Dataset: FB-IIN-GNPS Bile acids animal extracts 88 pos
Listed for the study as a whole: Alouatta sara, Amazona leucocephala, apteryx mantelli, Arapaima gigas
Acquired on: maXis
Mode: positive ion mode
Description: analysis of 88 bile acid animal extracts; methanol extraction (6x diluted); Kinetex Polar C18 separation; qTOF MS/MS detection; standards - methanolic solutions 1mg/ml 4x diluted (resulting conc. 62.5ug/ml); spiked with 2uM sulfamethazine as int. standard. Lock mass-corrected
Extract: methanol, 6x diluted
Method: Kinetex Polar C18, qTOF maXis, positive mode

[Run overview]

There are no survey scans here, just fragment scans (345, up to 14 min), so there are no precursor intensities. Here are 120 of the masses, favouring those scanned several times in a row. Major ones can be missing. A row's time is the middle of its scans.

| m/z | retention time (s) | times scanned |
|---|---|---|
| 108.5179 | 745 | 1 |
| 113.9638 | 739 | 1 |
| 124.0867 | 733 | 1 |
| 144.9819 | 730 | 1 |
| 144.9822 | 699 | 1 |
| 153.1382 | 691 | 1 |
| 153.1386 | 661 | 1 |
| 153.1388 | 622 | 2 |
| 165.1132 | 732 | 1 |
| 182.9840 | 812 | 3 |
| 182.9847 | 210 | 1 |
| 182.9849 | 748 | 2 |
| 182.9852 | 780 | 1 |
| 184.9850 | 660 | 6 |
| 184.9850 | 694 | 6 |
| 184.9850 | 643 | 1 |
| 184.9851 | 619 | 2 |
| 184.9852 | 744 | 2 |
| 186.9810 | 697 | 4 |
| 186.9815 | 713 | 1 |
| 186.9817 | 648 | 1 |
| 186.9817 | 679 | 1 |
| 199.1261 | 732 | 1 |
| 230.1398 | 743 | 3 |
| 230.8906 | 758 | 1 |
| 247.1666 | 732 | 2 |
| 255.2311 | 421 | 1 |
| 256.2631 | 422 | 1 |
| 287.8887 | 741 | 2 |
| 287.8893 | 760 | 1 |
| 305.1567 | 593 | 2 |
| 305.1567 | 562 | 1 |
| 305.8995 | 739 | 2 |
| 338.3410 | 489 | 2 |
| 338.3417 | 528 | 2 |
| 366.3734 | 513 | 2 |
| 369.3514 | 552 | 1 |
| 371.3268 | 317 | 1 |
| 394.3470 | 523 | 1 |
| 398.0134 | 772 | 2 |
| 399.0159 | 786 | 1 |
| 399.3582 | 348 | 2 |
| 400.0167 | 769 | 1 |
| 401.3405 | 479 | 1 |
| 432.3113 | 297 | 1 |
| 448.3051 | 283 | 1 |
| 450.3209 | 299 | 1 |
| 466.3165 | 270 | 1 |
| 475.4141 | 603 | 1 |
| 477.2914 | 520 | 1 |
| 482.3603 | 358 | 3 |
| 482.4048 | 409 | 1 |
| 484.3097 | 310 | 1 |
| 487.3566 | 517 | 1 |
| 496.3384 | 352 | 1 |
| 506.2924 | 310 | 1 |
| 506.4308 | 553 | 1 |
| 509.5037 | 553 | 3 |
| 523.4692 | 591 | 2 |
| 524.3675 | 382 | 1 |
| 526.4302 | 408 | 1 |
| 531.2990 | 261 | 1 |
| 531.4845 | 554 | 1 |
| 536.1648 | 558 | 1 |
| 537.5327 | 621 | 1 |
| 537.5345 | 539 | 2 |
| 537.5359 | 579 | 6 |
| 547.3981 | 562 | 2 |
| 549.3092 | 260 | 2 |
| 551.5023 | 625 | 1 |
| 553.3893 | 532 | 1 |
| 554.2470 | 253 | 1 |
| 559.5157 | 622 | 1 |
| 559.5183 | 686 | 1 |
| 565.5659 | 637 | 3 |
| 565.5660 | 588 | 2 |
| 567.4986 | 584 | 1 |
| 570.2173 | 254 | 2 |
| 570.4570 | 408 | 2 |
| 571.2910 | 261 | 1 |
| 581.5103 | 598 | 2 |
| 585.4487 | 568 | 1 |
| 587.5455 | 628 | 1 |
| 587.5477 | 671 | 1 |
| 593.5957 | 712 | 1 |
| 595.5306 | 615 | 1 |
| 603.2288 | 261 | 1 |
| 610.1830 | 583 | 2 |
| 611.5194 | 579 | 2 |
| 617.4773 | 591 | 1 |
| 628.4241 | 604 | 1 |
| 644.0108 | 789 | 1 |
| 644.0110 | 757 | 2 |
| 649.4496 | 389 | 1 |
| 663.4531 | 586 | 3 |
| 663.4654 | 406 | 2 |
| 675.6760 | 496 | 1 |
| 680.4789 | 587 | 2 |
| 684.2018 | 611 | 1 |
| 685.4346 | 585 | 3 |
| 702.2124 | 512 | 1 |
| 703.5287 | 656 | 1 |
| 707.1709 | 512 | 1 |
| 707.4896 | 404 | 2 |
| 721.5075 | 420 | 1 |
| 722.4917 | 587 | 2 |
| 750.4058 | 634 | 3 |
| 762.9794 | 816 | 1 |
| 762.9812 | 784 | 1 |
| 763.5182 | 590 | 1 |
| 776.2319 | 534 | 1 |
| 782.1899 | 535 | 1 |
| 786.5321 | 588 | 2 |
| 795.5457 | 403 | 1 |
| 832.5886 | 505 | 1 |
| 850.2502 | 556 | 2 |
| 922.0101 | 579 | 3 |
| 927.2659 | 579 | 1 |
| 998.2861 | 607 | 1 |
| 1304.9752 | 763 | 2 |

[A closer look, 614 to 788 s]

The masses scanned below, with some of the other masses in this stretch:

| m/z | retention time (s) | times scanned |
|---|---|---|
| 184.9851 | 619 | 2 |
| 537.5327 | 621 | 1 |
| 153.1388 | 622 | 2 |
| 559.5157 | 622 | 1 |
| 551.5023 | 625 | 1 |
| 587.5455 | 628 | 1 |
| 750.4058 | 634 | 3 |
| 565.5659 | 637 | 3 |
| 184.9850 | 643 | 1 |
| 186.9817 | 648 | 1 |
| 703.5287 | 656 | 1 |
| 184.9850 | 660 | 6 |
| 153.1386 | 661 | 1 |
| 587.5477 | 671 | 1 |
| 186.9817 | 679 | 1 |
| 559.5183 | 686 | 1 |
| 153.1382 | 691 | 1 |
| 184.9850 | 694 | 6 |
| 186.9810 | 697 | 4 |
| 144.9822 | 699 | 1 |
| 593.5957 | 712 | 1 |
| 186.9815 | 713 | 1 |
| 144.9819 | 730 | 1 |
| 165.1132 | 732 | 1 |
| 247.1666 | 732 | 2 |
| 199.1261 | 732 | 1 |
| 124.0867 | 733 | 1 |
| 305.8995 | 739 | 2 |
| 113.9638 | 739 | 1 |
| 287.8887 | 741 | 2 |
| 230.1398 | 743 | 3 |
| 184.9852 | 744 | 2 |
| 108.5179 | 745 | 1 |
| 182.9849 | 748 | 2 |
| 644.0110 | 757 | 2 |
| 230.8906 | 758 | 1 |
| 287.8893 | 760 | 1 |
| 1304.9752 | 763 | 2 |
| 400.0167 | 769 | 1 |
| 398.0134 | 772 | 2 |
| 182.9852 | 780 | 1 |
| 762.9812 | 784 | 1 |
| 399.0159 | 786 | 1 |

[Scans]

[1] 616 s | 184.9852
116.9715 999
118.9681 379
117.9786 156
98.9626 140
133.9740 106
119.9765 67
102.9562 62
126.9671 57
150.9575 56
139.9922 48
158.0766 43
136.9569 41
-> Likely inorganic or metal-containing ion.

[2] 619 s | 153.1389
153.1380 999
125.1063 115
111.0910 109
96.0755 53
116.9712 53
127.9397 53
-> Composition C9H17N2+; not identified further.
Peak formulas, by exact mass: 111.0910 C6H11N2+ (C3H6 lost) | 125.1063 C7H13N2+ (C2H4 lost) | 153.1380 precursor

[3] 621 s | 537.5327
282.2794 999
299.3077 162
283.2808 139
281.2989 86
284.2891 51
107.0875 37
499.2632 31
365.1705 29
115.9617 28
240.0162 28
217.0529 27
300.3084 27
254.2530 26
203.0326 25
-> Tentatively N-[2-(hexadecanoylamino)ethyl]hexadecanamide, CCCCCCCCCCCCCCCC(=O)NCCNC(=O)CCCCCCCCCCCCCCC or a related isomer (C34H68N2O2, [M+H]+). A better scan would help confirm this.
Peak formulas, by exact mass: 282.2794 C18H36NO+

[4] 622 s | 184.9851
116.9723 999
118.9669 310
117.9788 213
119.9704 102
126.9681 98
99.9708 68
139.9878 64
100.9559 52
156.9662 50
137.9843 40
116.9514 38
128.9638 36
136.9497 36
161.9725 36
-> Likely inorganic or metal-containing ion.

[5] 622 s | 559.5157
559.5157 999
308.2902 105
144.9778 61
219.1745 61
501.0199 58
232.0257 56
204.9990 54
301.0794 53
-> Comes out with scan 3, and the two masses fit one molecule, C34H68N2O2, as [M+H]+ there and [M+Na]+ here. That would make the ion C34H68N2NaO2+.

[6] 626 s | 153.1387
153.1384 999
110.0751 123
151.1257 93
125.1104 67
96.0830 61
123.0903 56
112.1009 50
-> Composition C9H17N2+; not identified further. A better scan would help confirm this.

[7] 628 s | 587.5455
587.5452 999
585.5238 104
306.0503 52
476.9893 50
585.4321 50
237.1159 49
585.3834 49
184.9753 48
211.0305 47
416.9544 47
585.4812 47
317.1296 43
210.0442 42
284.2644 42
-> Tentative composition C36H72N2NaO2+. This ion alone may not settle the call.

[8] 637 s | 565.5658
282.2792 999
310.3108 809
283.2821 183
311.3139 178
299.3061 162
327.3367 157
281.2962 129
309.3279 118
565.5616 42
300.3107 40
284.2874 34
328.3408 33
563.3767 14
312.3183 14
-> Likely formula C36H72N2O2 ([M+H]+, ion C36H73N2O2+). Likely class: Fatty Acyls.
Candidates for C36H72N2O2 [M+H]+, with the chance of each: N-[2-(hexadecanoylamino)ethyl]octadecanamide, CCCCCCCCCCCCCCCCCC(=O)NCCNC(=O)CCCCCCCCCCCCCCC, p=52% | other, p=48%
Peak formulas, by exact mass: 281.2962 C18H37N2+ | 282.2792 C18H36NO+ | 299.3061 C18H39N2O+ | 310.3108 C20H40NO+ | 327.3367 C20H43N2O+ | 565.5616 precursor

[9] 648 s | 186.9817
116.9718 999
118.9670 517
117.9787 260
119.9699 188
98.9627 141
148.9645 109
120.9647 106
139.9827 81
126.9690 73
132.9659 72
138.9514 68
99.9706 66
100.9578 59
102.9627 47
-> Likely inorganic or metal-containing ion.

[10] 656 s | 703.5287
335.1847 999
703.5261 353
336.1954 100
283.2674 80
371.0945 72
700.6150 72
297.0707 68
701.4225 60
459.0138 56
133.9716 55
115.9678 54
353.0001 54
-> Candidate ion formulas, none certain: C38H75N2O7S+ 0.62. Under C38H75N2O7S+: assigned product ions: 336.1954 C22H26NO2+, 335.1847 C19H27O5+, 133.9716 C2NO6+.

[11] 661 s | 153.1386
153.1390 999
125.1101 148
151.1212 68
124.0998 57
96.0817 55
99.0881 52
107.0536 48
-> Composition C9H17N2+; not identified further.

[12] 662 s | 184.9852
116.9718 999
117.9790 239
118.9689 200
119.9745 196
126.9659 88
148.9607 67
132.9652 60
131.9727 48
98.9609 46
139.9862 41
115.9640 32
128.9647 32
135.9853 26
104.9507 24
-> Likely inorganic or metal-containing ion.

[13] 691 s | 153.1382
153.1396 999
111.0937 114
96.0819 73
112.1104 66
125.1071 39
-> Composition C9H17N2+; not identified further.

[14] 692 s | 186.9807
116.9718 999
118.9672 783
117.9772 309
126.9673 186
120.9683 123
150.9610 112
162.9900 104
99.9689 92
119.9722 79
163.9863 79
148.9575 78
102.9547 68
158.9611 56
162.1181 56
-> Likely inorganic or metal-containing ion.

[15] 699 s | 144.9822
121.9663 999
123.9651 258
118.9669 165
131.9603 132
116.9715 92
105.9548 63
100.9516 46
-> Likely inorganic or metal-containing ion.

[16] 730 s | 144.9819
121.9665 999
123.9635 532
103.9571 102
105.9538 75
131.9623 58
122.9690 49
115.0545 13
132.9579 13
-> Likely inorganic or metal-containing ion.

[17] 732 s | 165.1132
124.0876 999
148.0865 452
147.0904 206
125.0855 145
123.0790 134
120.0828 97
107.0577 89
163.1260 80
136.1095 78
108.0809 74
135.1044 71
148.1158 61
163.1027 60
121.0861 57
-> Tentative composition C8H13N4+.
Peak formulas, by exact mass: 108.0809 C7H10N+ (CH3N3 lost) | 123.0790 C6H9N3+• | 124.0876 C6H10N3+ (C2H3N lost) | 148.0865 C8H10N3+ (NH3 lost)

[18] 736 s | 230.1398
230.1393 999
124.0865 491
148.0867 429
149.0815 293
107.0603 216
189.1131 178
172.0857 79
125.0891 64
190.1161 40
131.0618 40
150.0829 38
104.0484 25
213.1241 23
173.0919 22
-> Composition C12H16N5+; not identified further. Likely class: Diazines.
Peak formulas, by exact mass: 107.0603 C6H7N2+ | 124.0865 C6H10N3+ | 148.0867 C8H10N3+ (C4H6N2 lost) | 149.0815 C7H9N4+ (C5H7N lost) | 189.1131 C10H13N4+ (C2H3N lost) | 230.1393 precursor

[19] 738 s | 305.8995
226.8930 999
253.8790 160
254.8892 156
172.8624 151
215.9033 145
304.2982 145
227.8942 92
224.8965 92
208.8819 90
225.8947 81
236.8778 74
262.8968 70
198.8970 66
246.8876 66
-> Likely inorganic or metal-containing ion.

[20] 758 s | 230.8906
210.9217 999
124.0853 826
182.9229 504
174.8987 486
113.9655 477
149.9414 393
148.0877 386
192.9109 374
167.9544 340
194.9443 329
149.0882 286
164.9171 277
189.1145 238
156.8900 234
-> Likely inorganic or metal-containing ion.

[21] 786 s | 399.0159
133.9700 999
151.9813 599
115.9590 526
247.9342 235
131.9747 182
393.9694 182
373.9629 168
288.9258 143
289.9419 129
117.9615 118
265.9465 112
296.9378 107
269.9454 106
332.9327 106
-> Likely inorganic or metal-containing ion.

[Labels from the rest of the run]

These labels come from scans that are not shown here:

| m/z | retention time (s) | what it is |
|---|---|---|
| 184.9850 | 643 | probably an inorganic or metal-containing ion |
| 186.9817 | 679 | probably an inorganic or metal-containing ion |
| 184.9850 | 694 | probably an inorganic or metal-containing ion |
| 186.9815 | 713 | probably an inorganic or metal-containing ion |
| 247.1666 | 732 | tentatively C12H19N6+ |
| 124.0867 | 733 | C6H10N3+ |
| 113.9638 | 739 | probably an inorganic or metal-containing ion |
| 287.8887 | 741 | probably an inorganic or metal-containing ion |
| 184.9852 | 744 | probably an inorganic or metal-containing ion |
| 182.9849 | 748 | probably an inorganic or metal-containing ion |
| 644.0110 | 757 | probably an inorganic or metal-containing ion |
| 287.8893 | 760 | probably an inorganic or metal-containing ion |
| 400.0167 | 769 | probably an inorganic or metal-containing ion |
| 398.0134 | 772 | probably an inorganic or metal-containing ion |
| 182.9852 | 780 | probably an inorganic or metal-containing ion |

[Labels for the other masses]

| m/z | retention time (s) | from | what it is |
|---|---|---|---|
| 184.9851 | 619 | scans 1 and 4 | probably an inorganic or metal-containing ion |
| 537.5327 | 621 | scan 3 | tentatively N-[2-(hexadecanoylamino)ethyl]hexadecanamide or an isomer, C34H68N2O2 [M+H]+, usually a lab contaminant |
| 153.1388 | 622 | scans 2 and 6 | C9H17N2+ |
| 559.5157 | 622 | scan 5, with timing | probably [M+Na]+ of the molecule that gives 537.5327 (tentatively N-[2-(hexadecanoylamino)ethyl]hexadecanamide or an isomer), usually a lab contaminant |
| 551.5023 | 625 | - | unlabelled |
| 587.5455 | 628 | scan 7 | tentatively C36H72N2NaO2+ |
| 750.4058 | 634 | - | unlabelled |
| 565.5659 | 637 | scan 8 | probably C36H72N2O2 [M+H]+ |
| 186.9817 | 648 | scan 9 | probably an inorganic or metal-containing ion |
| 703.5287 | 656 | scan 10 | unlabelled |
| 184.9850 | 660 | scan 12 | probably an inorganic or metal-containing ion |
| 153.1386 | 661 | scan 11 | probably C9H17N2+ |
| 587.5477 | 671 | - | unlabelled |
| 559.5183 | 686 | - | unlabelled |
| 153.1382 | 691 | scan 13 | probably C9H17N2+ |
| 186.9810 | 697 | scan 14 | probably an inorganic or metal-containing ion |
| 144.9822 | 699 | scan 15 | probably an inorganic or metal-containing ion |
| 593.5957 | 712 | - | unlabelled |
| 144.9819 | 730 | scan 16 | probably an inorganic or metal-containing ion |
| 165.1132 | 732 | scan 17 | tentatively C8H13N4+ |
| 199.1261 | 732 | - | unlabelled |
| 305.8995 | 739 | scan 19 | probably an inorganic or metal-containing ion |
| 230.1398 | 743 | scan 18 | C12H16N5+ |
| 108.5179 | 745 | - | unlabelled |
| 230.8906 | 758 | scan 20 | probably an inorganic or metal-containing ion |
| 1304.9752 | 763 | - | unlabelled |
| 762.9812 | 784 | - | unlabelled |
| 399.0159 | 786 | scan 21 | probably an inorganic or metal-containing ion |

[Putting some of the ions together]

- At 621 s, 2 masses probably come from one molecule, tentatively N-[2-(hexadecanoylamino)ethyl]hexadecanamide or an isomer (C34H68N2O2), usually a lab contaminant: 537.5327 [M+H]+ and 559.5157 [M+Na]+.